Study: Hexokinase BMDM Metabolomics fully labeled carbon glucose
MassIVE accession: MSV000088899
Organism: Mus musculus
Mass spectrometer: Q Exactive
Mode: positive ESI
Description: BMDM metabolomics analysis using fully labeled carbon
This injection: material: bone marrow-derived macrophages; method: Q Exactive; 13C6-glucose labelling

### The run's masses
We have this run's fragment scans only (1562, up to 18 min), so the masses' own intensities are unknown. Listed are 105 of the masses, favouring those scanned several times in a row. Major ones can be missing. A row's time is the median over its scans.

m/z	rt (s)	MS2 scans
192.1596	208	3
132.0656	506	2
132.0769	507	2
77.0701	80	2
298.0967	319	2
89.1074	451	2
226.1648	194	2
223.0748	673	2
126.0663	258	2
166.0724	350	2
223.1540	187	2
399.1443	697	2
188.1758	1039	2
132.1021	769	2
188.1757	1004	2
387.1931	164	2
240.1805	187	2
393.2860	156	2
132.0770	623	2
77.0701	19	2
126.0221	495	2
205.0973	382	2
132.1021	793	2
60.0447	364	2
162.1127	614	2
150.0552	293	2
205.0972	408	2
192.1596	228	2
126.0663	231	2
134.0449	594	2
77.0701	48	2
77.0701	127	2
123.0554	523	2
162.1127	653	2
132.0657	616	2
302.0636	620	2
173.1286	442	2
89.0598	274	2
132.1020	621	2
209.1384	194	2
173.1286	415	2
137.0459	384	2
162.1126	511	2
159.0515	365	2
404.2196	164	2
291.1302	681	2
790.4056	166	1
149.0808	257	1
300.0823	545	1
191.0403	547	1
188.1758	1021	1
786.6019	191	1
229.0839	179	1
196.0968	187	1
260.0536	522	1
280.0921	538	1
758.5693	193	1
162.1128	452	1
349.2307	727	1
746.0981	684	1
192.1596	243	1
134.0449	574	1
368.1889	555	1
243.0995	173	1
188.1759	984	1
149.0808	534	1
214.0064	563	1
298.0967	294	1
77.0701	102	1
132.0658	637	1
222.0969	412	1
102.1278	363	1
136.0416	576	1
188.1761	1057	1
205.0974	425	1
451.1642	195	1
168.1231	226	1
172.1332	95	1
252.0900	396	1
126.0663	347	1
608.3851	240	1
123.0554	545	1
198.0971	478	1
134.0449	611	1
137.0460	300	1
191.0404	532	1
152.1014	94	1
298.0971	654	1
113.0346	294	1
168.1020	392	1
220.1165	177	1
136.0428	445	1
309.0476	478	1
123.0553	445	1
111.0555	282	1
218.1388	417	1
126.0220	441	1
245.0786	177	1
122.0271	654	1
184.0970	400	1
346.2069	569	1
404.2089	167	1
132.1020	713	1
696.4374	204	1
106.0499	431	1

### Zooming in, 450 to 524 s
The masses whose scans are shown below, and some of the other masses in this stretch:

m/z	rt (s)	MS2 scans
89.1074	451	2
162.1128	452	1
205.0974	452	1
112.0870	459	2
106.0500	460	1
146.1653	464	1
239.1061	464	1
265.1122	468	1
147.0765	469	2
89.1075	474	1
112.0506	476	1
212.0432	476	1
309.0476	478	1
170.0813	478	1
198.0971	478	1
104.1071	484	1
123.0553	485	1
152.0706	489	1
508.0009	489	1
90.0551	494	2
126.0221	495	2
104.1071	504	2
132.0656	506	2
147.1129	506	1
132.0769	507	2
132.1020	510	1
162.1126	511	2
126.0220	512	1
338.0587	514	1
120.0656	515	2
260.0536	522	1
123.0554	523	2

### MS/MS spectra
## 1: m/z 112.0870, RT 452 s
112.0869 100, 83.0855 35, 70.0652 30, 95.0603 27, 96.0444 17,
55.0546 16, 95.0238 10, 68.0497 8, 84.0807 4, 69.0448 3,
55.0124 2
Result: Likely formula C5H9N3 ([M+H]+, ion C5H10N3+).
Structure candidates for C5H9N3 [M+H]+, most likely first: 2,5-dihydropyrrole-1-carboximidamide, N=C(N)N1CC=CC1 0.23 | 5-imino-3,4-dihydro-2H-pyridin-6-amine, N=C1CCCN=C1N 0.13 | 6-methyl-4,5-dihydropyrimidin-2-amine, CC1=NC(N)=NCC1 0.07 | none of these 0.57
Assigned peaks: 112.0869: C5H10N3+ (precursor) | 95.0603: C5H7N2+ (loss of NH3) | 70.0652: C4H8N+ (loss of CH2N2) | 69.0448: C3H5N2+ (loss of C2H5N) | 68.0497: C4H6N+ (loss of CH4N2) | 55.0546: C4H7+ (loss of CH3N3)

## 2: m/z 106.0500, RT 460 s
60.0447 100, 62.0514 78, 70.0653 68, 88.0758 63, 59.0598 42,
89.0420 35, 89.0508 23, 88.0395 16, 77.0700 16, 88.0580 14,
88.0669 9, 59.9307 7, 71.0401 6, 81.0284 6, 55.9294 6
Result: [M+H]+ of C3H7NO3, probably SERINE, NC(CO)C(=O)O.

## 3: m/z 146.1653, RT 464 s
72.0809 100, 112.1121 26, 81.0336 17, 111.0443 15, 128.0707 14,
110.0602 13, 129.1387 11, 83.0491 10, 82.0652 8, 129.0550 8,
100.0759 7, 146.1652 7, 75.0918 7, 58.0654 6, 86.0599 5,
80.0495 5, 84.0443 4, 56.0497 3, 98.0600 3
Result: Likely spermidine, NCCCCNCCCN or a close isomer (C7H19N3, [M+H]+). Class: Organonitrogen compounds.
Structure candidates for C7H19N3 [M+H]+, most likely first: spermidine, NCCCCNCCCN 0.44 | none of these 0.56
Assigned peaks: 146.1652: C7H20N3+ (precursor) | 129.1387: C7H17N2+ (loss of NH3) | 75.0918: C3H11N2+ (loss of C4H9N) | 72.0809: C4H10N+ (loss of C3H10N2) | 58.0654: C3H8N+ (loss of C4H12N2)

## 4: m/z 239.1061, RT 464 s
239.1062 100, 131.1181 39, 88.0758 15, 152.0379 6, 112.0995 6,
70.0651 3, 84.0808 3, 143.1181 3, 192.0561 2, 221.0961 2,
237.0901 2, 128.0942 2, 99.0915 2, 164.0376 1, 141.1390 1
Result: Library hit: 4-(2-Hydroxyethyl)-1-piperazineethanesulfonic acid; C8H18N2O4S; [M+H]+; O=S(=O)([O-])CCN1CC[NH+](CCO)CC1. Class: Diazinanes.
Assigned peaks: 239.1062: C8H19N2O4S+ (precursor) | 221.0961: C8H17N2O3S+ (loss of H2O) | 164.0376: C5H10NO3S+ (loss of C3H9NO) | 152.0379: C4H10NO3S+ (loss of C4H9NO) | 143.1181: C7H15N2O+ (loss of CH4O3S) | 131.1181: C6H15N2O+ (loss of C2H4O3S) | 99.0915: C5H11N2+ (loss of C3H8O4S) | 88.0758: C4H10NO+ (loss of C4H9NO3S) | 84.0808: C5H10N+ (loss of C3H9NO4S) | 70.0651: C4H8N+ (loss of C4H11NO4S)

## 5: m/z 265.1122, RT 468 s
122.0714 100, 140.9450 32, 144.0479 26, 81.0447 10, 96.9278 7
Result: The ion is C12H17N4OS+.
Assigned peaks: 144.0479: C6H10NOS+ (loss of C6H7N3) | 122.0714: C6H8N3+ (loss of C6H9NOS) | 81.0447: C4H5N2+ (loss of C8H12N2OS)

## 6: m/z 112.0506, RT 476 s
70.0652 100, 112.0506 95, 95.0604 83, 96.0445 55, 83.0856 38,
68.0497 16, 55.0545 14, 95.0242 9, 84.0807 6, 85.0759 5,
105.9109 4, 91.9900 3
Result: Likely formula C4H5N3O ([M+H]+, ion C4H6N3O+).

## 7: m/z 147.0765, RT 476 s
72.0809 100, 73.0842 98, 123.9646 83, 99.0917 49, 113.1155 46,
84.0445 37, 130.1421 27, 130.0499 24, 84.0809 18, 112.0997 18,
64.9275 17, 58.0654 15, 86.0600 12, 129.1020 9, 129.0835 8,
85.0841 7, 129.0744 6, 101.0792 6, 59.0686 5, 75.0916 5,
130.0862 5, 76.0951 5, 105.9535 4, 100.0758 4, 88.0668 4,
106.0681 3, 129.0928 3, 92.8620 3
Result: [M+H]+ of C5H10N2O3, probably Glutamine, NC(=O)CCC(N)C(=O)O.

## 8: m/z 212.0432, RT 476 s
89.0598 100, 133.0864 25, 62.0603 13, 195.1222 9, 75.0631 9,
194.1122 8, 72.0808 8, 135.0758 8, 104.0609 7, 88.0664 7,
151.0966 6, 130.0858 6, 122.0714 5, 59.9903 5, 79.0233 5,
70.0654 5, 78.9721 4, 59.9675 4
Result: Low-mass fragments fit 133.0864 C6H13O3+, 62.0603 C2H8NO+. Commonly read as 133.0864 (polyethylene glycol unit), though other structures fit. No confident formula. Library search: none.

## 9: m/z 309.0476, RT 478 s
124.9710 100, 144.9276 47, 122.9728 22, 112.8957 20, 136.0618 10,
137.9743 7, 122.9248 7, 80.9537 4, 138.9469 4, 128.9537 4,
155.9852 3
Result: Reads as inorganic or metal-containing ion.

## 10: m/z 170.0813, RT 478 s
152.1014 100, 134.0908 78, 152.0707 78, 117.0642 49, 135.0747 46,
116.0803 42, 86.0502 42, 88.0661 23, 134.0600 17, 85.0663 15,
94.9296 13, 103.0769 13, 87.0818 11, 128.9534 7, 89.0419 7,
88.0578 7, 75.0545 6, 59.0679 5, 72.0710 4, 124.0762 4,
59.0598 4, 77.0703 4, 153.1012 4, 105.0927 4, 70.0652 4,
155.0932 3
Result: Likely formula C8H11NO3 ([M+H]+, ion C8H12NO3+). Much of the strong signal is not assigned to this ion.

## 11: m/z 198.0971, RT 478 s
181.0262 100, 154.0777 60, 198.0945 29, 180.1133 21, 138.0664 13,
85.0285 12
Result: Low-mass fragments fit 138.0664 C6H8N3O+. No confident formula. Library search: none.

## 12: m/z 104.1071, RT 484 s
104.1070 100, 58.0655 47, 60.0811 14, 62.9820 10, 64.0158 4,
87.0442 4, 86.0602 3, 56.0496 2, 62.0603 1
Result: [M]+ of C5H14NO, probably Choline, C[N+](C)(C)CCO. Class: Organonitrogen compounds.
Structure candidates for C5H14NO [M]+, most likely first: Choline, C[N+](C)(C)CCO 0.73 | none of these 0.27
Assigned peaks: 104.1070: C5H14NO+ (precursor) | 60.0811: C3H10N+ protonated trimethylamine | 58.0655: C3H8N+ dimethyliminium

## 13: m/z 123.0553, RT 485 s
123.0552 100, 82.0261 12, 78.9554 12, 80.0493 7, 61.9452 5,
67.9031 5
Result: Ion formula probably C6H7N2O+.

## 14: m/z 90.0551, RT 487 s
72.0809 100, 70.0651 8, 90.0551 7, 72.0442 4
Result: The ion is C3H8NO2+. Much of the strong signal is not assigned to this ion.

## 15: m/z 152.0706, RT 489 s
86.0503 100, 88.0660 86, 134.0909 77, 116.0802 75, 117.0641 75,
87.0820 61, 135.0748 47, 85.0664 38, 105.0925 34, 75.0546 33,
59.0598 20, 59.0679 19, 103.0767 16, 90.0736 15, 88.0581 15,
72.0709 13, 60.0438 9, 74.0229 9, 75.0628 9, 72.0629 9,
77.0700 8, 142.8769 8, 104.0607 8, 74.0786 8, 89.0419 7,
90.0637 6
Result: Ion formula probably C8H10NO2+. Much of the strong signal is not assigned to this ion.

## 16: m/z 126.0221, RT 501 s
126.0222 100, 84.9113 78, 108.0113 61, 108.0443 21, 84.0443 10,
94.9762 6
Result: The ion is C2H8NO3S+.

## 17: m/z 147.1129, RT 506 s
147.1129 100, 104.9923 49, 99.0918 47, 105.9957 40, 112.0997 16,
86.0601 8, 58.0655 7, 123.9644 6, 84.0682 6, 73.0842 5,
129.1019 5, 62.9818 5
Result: Ion formula probably C6H15N2O2+.

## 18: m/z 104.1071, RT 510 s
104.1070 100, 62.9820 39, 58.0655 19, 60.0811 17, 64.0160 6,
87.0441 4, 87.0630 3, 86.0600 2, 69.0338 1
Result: The ion is C5H14NO+.

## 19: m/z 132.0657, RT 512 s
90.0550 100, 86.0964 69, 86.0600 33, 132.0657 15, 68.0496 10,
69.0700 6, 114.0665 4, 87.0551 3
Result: Likely formula C5H9NO3 ([M+H]+, ion C5H10NO3+). Class: Carboxylic acids and derivatives.
Structure candidates for C5H9NO3 [M+H]+, most likely first: N-acetylalanine, CC(=O)NC(C)C(=O)O 0.25 | none of these 0.75
Assigned peaks: 132.0657: C5H10NO3+ (precursor) | 90.0550: C3H8NO2+ (loss of C2H2O) | 86.0600: C4H8NO+ (loss of CH2O2) | 68.0496: C4H6N+ (loss of CH2O2 + H2O)

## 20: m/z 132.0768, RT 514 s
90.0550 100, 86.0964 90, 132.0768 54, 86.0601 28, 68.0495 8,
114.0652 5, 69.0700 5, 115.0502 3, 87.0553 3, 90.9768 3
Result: [M+H]+ of C4H9N3O2, probably Creatine, CN(CC(=O)O)C(=N)N.

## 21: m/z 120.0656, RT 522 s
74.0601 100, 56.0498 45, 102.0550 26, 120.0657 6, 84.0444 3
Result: Likely formula C4H9NO3 ([M+H]+, ion C4H10NO3+). Class: Carboxylic acids and derivatives.
Assigned peaks: 120.0657: C4H10NO3+ (precursor) | 102.0550: C4H8NO2+ (loss of H2O) | 74.0601: C3H8NO+ (loss of CH2O2) | 56.0498: C3H6N+ (loss of CH2O2 + H2O)

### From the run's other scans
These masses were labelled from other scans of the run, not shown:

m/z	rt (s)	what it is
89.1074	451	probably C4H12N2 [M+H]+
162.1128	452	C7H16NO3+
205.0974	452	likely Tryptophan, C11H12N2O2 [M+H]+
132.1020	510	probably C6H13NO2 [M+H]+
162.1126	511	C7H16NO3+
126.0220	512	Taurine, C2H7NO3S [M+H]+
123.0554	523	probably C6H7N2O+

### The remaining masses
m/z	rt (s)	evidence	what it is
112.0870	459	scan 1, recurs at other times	probably C5H9N3 [M+H]+ (perhaps background, or a peak's tail)
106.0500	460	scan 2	likely SERINE, C3H7NO3 [M+H]+
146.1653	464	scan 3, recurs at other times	likely spermidine or an isomer, C7H19N3 [M+H]+ (perhaps background, or a peak's tail)
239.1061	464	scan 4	putatively 4-(2-Hydroxyethyl)-1-piperazineethanesulfonic acid, C8H18N2O4S [M+H]+, usually a lab contaminant
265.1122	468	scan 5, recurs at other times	C12H17N4OS+ (perhaps background, or a peak's tail)
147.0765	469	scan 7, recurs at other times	likely Glutamine, C5H10N2O3 [M+H]+ (perhaps background, or a peak's tail)
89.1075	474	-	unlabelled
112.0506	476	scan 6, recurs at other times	probably C4H5N3O [M+H]+ (perhaps background, or a peak's tail)
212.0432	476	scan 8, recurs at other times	unlabelled (perhaps background, or a peak's tail)
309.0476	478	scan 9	probably an inorganic or metal-containing ion
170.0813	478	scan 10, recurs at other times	probably C8H11NO3 [M+H]+ (the spectrum may be mixed) (perhaps background, or a peak's tail)
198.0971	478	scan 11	unlabelled
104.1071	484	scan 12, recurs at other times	likely Choline, C5H14NO [M]+ (perhaps background, or a peak's tail)
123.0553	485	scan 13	tentatively C6H7N2O+
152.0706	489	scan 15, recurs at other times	tentatively C8H10NO2+ (the spectrum may be mixed) (perhaps background, or a peak's tail)
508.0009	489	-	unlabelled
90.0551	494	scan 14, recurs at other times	probably C3H8NO2+ (the spectrum may be mixed) (perhaps background, or a peak's tail)
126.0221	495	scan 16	probably C2H8NO3S+
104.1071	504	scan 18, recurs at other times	probably C5H14NO+ (perhaps background, or a peak's tail)
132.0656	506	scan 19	probably C5H9NO3 [M+H]+
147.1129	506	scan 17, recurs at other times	tentatively C6H15N2O2+ (perhaps background, or a peak's tail)
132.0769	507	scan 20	likely Creatine, C4H9N3O2 [M+H]+
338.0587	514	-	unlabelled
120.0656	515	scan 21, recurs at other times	probably C4H9NO3 [M+H]+ (perhaps background, or a peak's tail)
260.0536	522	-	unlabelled